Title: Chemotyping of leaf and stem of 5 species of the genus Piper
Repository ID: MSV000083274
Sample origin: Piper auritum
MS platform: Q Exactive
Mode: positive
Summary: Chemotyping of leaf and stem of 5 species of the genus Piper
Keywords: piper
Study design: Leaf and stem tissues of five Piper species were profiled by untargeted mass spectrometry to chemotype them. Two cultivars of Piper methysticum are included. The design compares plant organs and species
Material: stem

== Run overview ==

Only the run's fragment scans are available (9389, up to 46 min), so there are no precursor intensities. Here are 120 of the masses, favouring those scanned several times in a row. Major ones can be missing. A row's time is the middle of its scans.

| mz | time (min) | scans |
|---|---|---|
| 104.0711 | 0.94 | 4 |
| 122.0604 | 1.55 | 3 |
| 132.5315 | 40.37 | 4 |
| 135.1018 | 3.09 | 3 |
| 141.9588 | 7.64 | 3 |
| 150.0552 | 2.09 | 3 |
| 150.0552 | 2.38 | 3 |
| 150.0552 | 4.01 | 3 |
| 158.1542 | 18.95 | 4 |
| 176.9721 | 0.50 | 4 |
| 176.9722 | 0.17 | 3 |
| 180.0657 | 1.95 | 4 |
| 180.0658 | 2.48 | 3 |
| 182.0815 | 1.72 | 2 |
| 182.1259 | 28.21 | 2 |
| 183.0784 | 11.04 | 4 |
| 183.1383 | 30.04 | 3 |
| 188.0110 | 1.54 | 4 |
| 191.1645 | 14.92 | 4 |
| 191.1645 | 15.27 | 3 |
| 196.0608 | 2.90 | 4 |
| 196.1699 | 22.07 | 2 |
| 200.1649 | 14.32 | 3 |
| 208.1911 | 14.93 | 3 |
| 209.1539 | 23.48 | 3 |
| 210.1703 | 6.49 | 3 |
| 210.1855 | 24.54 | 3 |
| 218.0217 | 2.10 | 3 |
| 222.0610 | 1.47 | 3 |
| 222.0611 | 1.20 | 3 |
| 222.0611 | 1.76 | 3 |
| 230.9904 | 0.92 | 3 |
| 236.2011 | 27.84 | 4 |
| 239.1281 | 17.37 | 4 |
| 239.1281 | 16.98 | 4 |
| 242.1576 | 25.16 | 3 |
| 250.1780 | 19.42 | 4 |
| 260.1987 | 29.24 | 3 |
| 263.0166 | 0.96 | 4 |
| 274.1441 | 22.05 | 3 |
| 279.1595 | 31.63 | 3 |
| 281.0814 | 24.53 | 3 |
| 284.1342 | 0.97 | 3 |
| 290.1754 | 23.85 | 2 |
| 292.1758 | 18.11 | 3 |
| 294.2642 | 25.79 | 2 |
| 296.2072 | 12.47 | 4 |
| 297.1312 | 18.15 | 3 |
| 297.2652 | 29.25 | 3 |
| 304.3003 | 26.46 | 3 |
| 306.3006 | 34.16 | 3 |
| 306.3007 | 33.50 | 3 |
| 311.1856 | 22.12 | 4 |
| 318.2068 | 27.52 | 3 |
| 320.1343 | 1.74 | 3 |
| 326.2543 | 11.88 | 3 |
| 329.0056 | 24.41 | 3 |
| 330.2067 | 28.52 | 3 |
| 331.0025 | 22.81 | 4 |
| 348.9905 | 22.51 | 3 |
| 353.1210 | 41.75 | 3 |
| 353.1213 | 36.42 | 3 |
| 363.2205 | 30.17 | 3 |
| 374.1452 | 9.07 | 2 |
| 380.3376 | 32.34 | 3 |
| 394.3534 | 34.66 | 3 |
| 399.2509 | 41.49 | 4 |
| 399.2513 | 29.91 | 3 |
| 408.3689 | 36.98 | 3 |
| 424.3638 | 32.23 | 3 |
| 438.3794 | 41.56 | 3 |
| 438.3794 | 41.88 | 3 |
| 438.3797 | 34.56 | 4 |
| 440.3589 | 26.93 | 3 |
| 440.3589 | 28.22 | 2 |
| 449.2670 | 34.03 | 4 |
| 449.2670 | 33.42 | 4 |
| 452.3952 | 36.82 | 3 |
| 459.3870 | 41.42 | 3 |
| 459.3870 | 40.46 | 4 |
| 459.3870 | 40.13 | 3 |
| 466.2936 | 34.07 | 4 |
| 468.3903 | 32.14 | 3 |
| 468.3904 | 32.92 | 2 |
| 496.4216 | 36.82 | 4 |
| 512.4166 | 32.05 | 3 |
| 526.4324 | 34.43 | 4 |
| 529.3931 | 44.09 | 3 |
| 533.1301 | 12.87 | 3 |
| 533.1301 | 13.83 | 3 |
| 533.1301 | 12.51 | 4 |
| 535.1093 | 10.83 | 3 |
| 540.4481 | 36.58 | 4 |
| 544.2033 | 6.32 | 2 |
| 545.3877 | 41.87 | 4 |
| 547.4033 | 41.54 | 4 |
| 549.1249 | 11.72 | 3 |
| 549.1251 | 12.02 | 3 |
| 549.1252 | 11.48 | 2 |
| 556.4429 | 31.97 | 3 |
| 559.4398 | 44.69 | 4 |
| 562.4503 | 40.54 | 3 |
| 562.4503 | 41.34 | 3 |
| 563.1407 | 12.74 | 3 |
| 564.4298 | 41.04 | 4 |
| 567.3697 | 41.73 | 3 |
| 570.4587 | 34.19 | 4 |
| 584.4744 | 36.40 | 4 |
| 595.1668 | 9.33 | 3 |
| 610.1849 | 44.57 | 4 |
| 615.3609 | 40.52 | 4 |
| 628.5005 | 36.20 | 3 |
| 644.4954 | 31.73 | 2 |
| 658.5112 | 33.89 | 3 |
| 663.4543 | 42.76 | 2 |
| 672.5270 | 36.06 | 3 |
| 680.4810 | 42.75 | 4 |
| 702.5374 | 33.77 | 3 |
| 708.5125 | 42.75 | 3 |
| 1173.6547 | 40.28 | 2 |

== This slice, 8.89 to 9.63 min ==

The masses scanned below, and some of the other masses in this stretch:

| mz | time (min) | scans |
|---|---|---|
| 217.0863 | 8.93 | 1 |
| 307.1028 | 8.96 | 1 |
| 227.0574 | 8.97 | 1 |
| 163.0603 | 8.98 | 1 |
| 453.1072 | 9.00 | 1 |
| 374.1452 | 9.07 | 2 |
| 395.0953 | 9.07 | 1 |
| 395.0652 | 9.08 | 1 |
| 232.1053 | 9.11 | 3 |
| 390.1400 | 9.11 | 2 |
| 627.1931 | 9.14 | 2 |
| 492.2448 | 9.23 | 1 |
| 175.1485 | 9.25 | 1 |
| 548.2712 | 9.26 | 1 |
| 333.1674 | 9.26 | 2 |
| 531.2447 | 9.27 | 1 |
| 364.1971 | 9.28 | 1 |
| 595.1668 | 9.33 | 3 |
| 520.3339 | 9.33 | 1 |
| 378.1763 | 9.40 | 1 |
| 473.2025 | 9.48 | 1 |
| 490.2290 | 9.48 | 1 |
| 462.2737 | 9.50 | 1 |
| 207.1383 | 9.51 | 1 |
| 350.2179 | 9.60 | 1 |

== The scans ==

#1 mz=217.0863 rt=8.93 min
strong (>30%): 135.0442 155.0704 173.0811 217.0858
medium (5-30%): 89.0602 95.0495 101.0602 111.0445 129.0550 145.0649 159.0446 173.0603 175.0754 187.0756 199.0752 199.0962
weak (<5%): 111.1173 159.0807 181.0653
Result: Ion formula probably C13H13O3+. This spectrum alone may not be enough to confirm it. Confidence 0.84.
Candidates, with the chance of each: 6-(1,3-benzodioxol-5-yl)hex-5-enoic acid, O=C(O)CCCC=Cc1ccc2c(c1)OCO2 as [M+H-H2O]+ (29%); 6-(3,4-Methylenedioxyphenyl)-3,5-hexadien-2-one, CC(=O)C=CC=Cc1ccc2c(c1)OCO2 as [M+H]+ (19%); 4-(1,3-benzodioxol-5-yl)cyclohex-3-en-1-one, O=C1CC=C(c2ccc3c(c2)OCO3)CC1 as [M+H]+ (3%); not listed (49%)
Assigned peaks: 95.0495 = C6H7O+; 101.0602 = C5H9O2+; 111.0445 = C6H7O2+; 129.0550 = C6H9O3+ loss of C7H4; 135.0442 = C8H7O2+ loss of C5H6O; 145.0649 = C10H9O+ loss of C3H4O2; 159.0446 = C10H7O2+ loss of C3H6O; 173.0603 = C11H9O2+ loss of C2H4O; 175.0754 = C11H11O2+ loss of C2H2O; 187.0756 = C12H11O2+ loss of CH2O; 199.0752 = C13H11O2+ loss of H2O; 217.0858 = C13H13O3+ (precursor)

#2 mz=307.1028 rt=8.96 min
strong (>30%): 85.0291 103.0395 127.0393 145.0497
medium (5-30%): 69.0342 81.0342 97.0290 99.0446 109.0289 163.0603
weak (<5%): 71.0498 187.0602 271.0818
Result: Ion formula C12H19O9+; adduct and structure open. Confidence 1.00.
Assigned peaks: 69.0342 = C4H5O+; 81.0342 = C5H5O+; 85.0291 = C4H5O2+; 97.0290 = C5H5O2+; 99.0446 = C5H7O2+; 103.0395 = C4H7O3+; 109.0289 = C6H5O2+; 127.0393 = C6H7O3+; 145.0497 = C6H9O4+; 163.0603 = C6H11O5+

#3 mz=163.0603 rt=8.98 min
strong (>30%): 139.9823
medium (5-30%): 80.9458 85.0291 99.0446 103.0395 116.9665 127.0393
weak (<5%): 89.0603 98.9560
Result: Ion formula C6H11O5+; adduct and structure open. Some main peaks are unassigned, so the spectrum may be mixed.

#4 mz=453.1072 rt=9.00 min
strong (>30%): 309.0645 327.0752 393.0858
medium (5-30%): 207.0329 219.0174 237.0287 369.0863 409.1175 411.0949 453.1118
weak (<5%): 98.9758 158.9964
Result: Mass differences fit CO2 to 409.1175, C2H4O2 to 393.0858. Formula candidates: C17H25O12S+, score 0.45.

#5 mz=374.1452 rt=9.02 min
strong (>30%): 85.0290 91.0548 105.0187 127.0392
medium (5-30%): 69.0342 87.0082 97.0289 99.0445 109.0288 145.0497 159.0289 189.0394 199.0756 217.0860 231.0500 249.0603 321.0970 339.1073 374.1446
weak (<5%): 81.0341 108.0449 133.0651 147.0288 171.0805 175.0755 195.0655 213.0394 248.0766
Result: Level 3: related to the [M+NH4]+ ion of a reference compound, Cc1cc(OC2OC(COC(=O)CC(=O)O)C(O)C(O)C2O)c(C(C)C)cc1O, with -C3H6O (-58.0419 Da). Formula C16H20O9, [M+NH4]+. The link is tentative.
Assigned peaks: 69.0342 = C4H5O+; 81.0341 = C5H5O+; 85.0290 = C4H5O2+; 87.0082 = C3H3O3+; 91.0548 = C7H7+; 97.0289 = C5H5O2+; 99.0445 = C5H7O2+; 105.0187 = C3H5O4+; 108.0449 = C6H6NO+; 109.0288 = C6H5O2+; 127.0392 = C6H7O3+; 133.0651 = C9H9O+; 145.0497 = C6H9O4+; 147.0288 = C5H7O5+; 159.0289 = C6H7O5+; 189.0394 = C7H9O6+; 213.0394 = C9H9O6+; 231.0500 = C9H11O7+; 374.1446 = C16H24NO9+ (precursor)

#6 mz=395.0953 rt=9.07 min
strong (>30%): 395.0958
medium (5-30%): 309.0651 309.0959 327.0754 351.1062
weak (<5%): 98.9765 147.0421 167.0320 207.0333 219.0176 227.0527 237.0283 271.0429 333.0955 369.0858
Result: Ion C16H20NaO10+, likely [M+Na]+ of C16H20O10; structure open. Confidence 0.99.
Candidates for C16H20O10 [M+Na]+, with the chance of each: COc1ccc(OC2OC(COC(=O)CC(=O)O)C(O)C(O)C2O)cc1 (in silico) (7%); O=C(O)CC(=O)OCC1OC(Oc2ccccc2CO)C(O)C(O)C1O (in silico) (3%); not listed (90%)
Assigned peaks: 227.0527 = C8H12NaO6+; 271.0429 = C9H12NaO8+; 333.0955 = C15H18NaO7+ loss of CH2O3; 351.1062 = C15H20NaO8+ loss of CO2; 395.0958 = C16H20NaO10+ (precursor)

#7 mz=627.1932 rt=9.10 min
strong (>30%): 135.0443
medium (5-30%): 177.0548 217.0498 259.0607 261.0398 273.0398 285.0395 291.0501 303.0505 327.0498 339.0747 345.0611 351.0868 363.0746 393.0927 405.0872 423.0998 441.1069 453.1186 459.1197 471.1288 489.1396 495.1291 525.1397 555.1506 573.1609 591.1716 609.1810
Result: Ion C28H35O16+, likely [M+H]+ of C28H34O16; structure open. Confidence 0.98.
Candidates for C28H34O16 [M+H]+, with the chance of each: COc1ccc(C(=O)CC(=O)c2c(O)c(C3OC(CO)C(O)C(O)C3O)c(O)c(C3OC(CO)C(O)C(O)C3O)c2O)cc1 (in silico) (9%); COc1ccc(C2CC(=O)c3c(O)c(C4OC(CO)C(O)C(O)C4O)c(O)c(C4OC(CO)C(O)C(O)C4O)c3O2)cc1O (4%); not listed (87%)
Assigned peaks: 135.0443 = C8H7O2+; 177.0548 = C10H9O3+; 217.0498 = C12H9O4+; 259.0607 = C14H11O5+; 261.0398 = C13H9O6+; 273.0398 = C14H9O6+; 285.0395 = C15H9O6+; 291.0501 = C14H11O7+; 303.0505 = C15H11O7+; 327.0498 = C17H11O7+; 345.0611 = C17H13O8+; 405.0872 = C12H21O15+; 423.0998 = C12H23O16+; 489.1396 = C24H25O11+; 495.1291 = C26H23O10+; 525.1397 = C27H25O11+; 555.1506 = C28H27O12+; 573.1609 = C28H29O13+ loss of 3 H2O; 591.1716 = C28H31O14+ loss of 2 H2O; 609.1810 = C28H33O15+ loss of H2O

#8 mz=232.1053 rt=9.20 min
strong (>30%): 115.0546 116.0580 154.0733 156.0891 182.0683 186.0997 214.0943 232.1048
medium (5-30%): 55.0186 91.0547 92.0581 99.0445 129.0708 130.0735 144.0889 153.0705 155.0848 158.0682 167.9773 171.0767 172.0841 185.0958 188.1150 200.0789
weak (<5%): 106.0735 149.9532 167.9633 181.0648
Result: Ion formula C14H15O3+; adduct and structure open. What was isolated is the M+1 isotope of that ion.

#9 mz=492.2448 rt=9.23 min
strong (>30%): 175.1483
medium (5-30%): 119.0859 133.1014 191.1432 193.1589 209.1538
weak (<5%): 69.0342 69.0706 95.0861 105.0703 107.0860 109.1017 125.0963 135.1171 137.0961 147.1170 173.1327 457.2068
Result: Ion C22H38NO11+, likely [M+NH4]+ of C22H34O11; structure open. Confidence 0.96.
Assigned peaks: 109.1017 = C8H13+; 119.0859 = C9H11+; 133.1014 = C10H13+; 175.1483 = C13H19+; 191.1432 = C13H19O+; 193.1589 = C13H21O+; 209.1538 = C13H21O2+

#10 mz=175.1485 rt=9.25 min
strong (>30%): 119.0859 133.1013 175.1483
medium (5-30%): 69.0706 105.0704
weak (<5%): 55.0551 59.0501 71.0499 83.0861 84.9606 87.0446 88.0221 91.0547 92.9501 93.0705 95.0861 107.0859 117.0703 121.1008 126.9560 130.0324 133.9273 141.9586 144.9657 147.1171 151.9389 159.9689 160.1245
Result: Ion formula C13H19+; adduct and structure open. Confidence 1.00.
Candidates for C13H20O [M+H-H2O]+, with the chance of each: 2,5,5-trimethyl-1,3,6,7-tetrahydronaphthalen-2-ol, CC1(O)CC=C2C(=CCCC2(C)C)C1 (12%); CC1=CC2=CC(O)CC(C)(C)C2CC1 (in silico) (3%); not listed (85%)
Assigned peaks: 55.0551 = C4H7+; 69.0706 = C5H9+; 83.0861 = C6H11+ loss of C7H8; 91.0547 = C7H7+ loss of C6H12; 95.0861 = C7H11+ loss of C6H8; 105.0704 = C8H9+ loss of C5H10; 119.0859 = C9H11+ loss of C4H8; 133.1013 = C10H13+ loss of C3H6; 147.1171 = C11H15+ loss of C2H4; 175.1483 = C13H19+ (precursor)

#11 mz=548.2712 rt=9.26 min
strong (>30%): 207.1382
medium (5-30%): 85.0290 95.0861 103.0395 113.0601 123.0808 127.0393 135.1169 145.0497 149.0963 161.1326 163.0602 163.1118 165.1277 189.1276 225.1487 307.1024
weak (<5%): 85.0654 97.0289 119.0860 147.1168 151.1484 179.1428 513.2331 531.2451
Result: Ion C25H42NO12+, likely [M+NH4]+ of C25H38O12; structure open. Confidence 1.00.
Candidates for C25H38O12 [M+NH4]+, with the chance of each: CC1=CC(=O)CC(C)(C)C1(O)C=CC(C)OC1OC(COC(=O)CC(C)(O)CC(=O)O)C(O)C(O)C1O (13%); CC1=CC(=O)C(O)C(C)(C)C1C=CC(C)OC1OC(CO)C(O)C(OC(=O)CC(C)(O)CC(=O)O)C1O (in silico) (6%); CC1=CC(=O)C(O)C(C)(C)C1C=CC(C)OC1OC(COC(=O)CC(C)(O)CC(=O)O)C(O)C(O)C1O (in silico) (3%); not listed (78%)
Assigned peaks: 85.0290 = C4H5O2+; 95.0861 = C7H11+; 103.0395 = C4H7O3+; 113.0601 = C6H9O2+; 123.0808 = C8H11O+; 127.0393 = C6H7O3+; 135.1169 = C10H15+; 145.0497 = C6H9O4+; 149.0963 = C10H13O+; 151.1484 = C11H19+; 161.1326 = C12H17+; 163.0602 = C6H11O5+; 163.1118 = C11H15O+; 165.1277 = C11H17O+; 189.1276 = C13H17O+; 207.1382 = C13H19O2+; 225.1487 = C13H21O3+; 307.1024 = C12H19O9+

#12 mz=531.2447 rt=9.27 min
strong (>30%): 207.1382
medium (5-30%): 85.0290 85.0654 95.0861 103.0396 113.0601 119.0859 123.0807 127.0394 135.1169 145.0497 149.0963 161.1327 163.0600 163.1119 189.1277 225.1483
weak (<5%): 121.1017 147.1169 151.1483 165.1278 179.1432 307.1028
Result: Elutes with scan 11, and together they fit one molecule, C25H38O12, as [M+NH4]+ there and [M+H]+ here. That would make the ion C25H39O12+.
Assigned peaks: 85.0290 = C4H5O2+; 85.0654 = C5H9O+; 95.0861 = C7H11+; 103.0396 = C4H7O3+; 113.0601 = C6H9O2+; 119.0859 = C9H11+; 123.0807 = C8H11O+; 127.0394 = C6H7O3+; 135.1169 = C10H15+; 145.0497 = C6H9O4+; 147.1169 = C11H15+; 149.0963 = C10H13O+; 151.1483 = C11H19+; 161.1327 = C12H17+; 163.0600 = C6H11O5+; 163.1119 = C11H15O+; 165.1278 = C11H17O+; 179.1432 = C12H19O+; 189.1277 = C13H17O+; 207.1382 = C13H19O2+; 225.1483 = C13H21O3+; 307.1028 = C12H19O9+

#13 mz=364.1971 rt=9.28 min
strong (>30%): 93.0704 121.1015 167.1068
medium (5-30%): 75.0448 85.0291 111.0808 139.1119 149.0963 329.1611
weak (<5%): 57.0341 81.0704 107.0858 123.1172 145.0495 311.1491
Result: C16H26O8, seen as [M+NH4]+. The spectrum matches [(2S,3R,4S,5S,6R)-3,4,5-trihydroxy-6-(hydroxymethyl)oxan-2-yl] (2E,6E)-8-hydroxy-2,6-dimethylocta-2,6-dienoate, CC(=CCO)CCC=C(C)C(=O)OC1OC(CO)C(O)C(O)C1O (MSI level 2). Stereochemistry is not determined.
Assigned peaks: 57.0341 = C3H5O+; 75.0448 = C3H7O2+; 81.0704 = C6H9+; 85.0291 = C4H5O2+; 93.0704 = C7H9+; 107.0858 = C8H11+; 111.0808 = C7H11O+; 121.1015 = C9H13+; 123.1172 = C9H15+; 139.1119 = C9H15O+; 145.0495 = C6H9O4+; 149.0963 = C10H13O+; 167.1068 = C10H15O2+; 311.1491 = C16H23O6+ loss of 2 H2O + NH3

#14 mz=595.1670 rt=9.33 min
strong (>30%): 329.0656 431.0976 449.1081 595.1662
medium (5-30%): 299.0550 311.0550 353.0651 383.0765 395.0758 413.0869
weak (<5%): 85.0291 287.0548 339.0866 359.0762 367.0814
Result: Ion formula C27H31O15+; adduct and structure open. Confidence 1.00.
Assigned peaks: 287.0548 = C15H11O6+; 299.0550 = C16H11O6+; 311.0550 = C17H11O6+; 329.0656 = C17H13O7+; 353.0651 = C19H13O7+; 359.0762 = C18H15O8+; 367.0814 = C20H15O7+; 383.0765 = C20H15O8+; 413.0869 = C21H17O9+; 431.0976 = C21H19O10+; 449.1081 = C21H21O11+; 595.1662 = C27H31O15+ (precursor)

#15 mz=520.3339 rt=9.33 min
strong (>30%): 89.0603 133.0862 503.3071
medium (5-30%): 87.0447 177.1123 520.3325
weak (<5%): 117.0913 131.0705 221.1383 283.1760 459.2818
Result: Neutral formula C22H46O12 ([M+NH4]+); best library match undecaethylene glycol, SMILES OCCOCCOCCOCCOCCOCCOCCOCCOCCOCCOCCO.
Assigned peaks: 87.0447 = C4H7O2+; 89.0603 = C4H9O2+ (piece *CCOCCO); 131.0705 = C6H11O3+; 133.0862 = C6H13O3+ (piece *CCOCCOCCO); 177.1123 = C8H17O4+ (piece *CCOCCOCCOCCO); 221.1383 = C10H21O5+ (piece *CCOCCOCCOCCOCCO); 503.3071 = C22H47O12+ loss of NH3; 520.3325 = C22H50NO12+ (precursor)

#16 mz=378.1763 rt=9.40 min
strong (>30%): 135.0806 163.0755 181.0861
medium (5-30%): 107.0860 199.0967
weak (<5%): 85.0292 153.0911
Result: Ion C16H28NO9+, likely [M+NH4]+ of C16H24O9; structure open. Confidence 1.00.
Assigned peaks: 107.0860 = C8H11+; 135.0806 = C9H11O+; 163.0755 = C10H11O2+; 181.0861 = C10H13O3+; 199.0967 = C10H15O4+

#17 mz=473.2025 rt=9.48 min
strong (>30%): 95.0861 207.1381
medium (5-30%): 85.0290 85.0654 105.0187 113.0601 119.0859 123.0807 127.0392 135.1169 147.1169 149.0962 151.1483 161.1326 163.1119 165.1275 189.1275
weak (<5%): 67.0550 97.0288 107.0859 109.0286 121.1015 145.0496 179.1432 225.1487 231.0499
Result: Ion formula C22H33O11+; adduct and structure open. Confidence 0.99.
Assigned peaks: 85.0290 = C4H5O2+; 85.0654 = C5H9O+; 95.0861 = C7H11+; 105.0187 = C3H5O4+; 113.0601 = C6H9O2+; 119.0859 = C9H11+; 123.0807 = C8H11O+; 127.0392 = C6H7O3+; 135.1169 = C10H15+; 147.1169 = C11H15+; 149.0962 = C10H13O+; 151.1483 = C11H19+; 161.1326 = C12H17+; 163.1119 = C11H15O+; 165.1275 = C11H17O+; 179.1432 = C12H19O+; 189.1275 = C13H17O+; 207.1381 = C13H19O2+

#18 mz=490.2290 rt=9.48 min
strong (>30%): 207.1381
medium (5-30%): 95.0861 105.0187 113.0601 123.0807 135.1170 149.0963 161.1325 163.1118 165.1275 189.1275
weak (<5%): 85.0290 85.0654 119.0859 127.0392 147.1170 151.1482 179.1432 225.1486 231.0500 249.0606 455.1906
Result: Ion C22H36NO11+, likely [M+NH4]+ of C22H32O11; structure open. Confidence 0.98.
Assigned peaks: 85.0654 = C5H9O+; 95.0861 = C7H11+; 105.0187 = C3H5O4+; 113.0601 = C6H9O2+; 119.0859 = C9H11+; 123.0807 = C8H11O+; 127.0392 = C6H7O3+; 135.1170 = C10H15+; 149.0963 = C10H13O+; 161.1325 = C12H17+; 163.1118 = C11H15O+; 165.1275 = C11H17O+; 189.1275 = C13H17O+; 207.1381 = C13H19O2+; 225.1486 = C13H21O3+

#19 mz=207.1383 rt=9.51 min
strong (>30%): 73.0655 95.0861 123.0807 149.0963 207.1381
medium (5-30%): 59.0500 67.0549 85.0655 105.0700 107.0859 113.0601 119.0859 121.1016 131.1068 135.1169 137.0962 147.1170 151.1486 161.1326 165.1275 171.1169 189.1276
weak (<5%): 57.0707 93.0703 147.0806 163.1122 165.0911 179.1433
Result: Ion formula C13H19O2+; adduct and structure open. Confidence 0.99.
Assigned peaks: 59.0500 = C3H7O+; 67.0549 = C5H7+; 73.0655 = C4H9O+; 85.0655 = C5H9O+; 95.0861 = C7H11+; 105.0700 = C8H9+; 107.0859 = C8H11+; 113.0601 = C6H9O2+ loss of C7H10; 119.0859 = C9H11+ loss of C4H8O2; 121.1016 = C9H13+ loss of C4H6O2; 123.0807 = C8H11O+ loss of C5H8O; 131.1068 = C7H15O2+ loss of C6H4; 135.1169 = C10H15+ loss of C3H4O2; 137.0962 = C9H13O+ loss of C4H6O; 147.1170 = C11H15+ loss of C2H4O2; 149.0963 = C10H13O+ loss of C3H6O; 151.1486 = C11H19+ loss of C2O2; 161.1326 = C12H17+ loss of CH2O2; 165.1275 = C11H17O+ loss of C2H2O; 171.1169 = C13H15+ loss of 2 H2O; 179.1433 = C12H19O+ loss of CO; 189.1276 = C13H17O+ loss of H2O; 207.1381 = C13H19O2+ (precursor)

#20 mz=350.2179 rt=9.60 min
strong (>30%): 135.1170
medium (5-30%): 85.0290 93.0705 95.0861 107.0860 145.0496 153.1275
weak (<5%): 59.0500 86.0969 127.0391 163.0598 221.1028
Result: Ion C16H32NO7+, likely [M+NH4]+ of C16H28O7; structure open. Confidence 0.95. Likely class: Prenol lipids.
Candidates for C16H28O7 [M+NH4]+, with the chance of each: CC(C)C1(OC2OC(CO)C(O)C(O)C2O)CC=C(CO)CC1 (5%); CC(C)=CCC(O)C(C)=CCOC1OC(CO)C(O)C(O)C1O (5%); not listed (90%)
Assigned peaks: 85.0290 = C4H5O2+; 93.0705 = C7H9+; 95.0861 = C7H11+; 107.0860 = C8H11+; 127.0391 = C6H7O3+; 135.1170 = C10H15+; 145.0496 = C6H9O4+; 153.1275 = C10H17O+; 163.0598 = C6H11O5+

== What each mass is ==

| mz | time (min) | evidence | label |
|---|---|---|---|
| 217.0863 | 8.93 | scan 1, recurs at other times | tentatively C13H13O3+ (perhaps background, or a peak's tail) |
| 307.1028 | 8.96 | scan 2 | C12H19O9+ |
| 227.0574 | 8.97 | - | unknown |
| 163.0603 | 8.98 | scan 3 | probably C6H11O5+ (the spectrum may be mixed) |
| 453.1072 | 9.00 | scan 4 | unknown |
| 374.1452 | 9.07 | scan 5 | probably C16H20O9 [M+NH4]+ |
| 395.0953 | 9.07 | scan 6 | probably C16H20O10 [M+Na]+ |
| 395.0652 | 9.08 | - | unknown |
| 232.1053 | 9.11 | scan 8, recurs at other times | perhaps an isotope peak of C14H15O3+ (perhaps background, or a peak's tail) |
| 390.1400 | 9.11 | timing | probably [M+NH4]+ of the molecule that gives 395.0953 (C16H20O10) |
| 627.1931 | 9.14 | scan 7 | probably C28H34O16 [M+H]+ |
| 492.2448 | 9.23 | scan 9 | probably C22H34O11 [M+NH4]+ |
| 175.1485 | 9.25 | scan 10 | C13H19+ |
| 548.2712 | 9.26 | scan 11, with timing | probably [M+NH4]+ of the molecule that gives 531.2447 (C25H38O12) |
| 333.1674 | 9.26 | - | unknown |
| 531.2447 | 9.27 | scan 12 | probably C25H38O12 [M+H]+ |
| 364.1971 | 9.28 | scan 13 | putatively [(2S,3R,4S,5S,6R)-3,4,5-trihydroxy-6-(hydroxymethyl)oxan-2-yl] (2E,6E)-8-hydroxy-2,6-dimethylocta-2,6-dienoate or an isomer, C16H26O8 [M+NH4]+ |
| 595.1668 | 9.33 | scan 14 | C27H31O15+ |
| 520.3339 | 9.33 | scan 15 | putatively undecaethylene glycol, C22H46O12 [M+NH4]+, usually a lab contaminant |
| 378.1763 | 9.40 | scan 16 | probably C16H24O9 [M+NH4]+ |
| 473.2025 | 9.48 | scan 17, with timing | probably [M+H]+ of the molecule that gives 490.2290 (C22H32O11) |
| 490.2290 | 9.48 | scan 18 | probably C22H32O11 [M+NH4]+ |
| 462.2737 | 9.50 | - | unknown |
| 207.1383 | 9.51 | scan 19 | C13H19O2+ |
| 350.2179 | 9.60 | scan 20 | probably C16H28O7 [M+NH4]+ |

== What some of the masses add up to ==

- At 9.07 min, 2 masses probably come from one molecule, C16H20O10: 395.0953 [M+Na]+ and 390.1400 [M+NH4]+.
- At 9.27 min, 2 masses probably come from one molecule, C25H38O12: 531.2447 [M+H]+ and 548.2712 [M+NH4]+.
- At 9.48 min, 2 masses probably come from one molecule, C22H32O11: 490.2290 [M+NH4]+ and 473.2025 [M+H]+.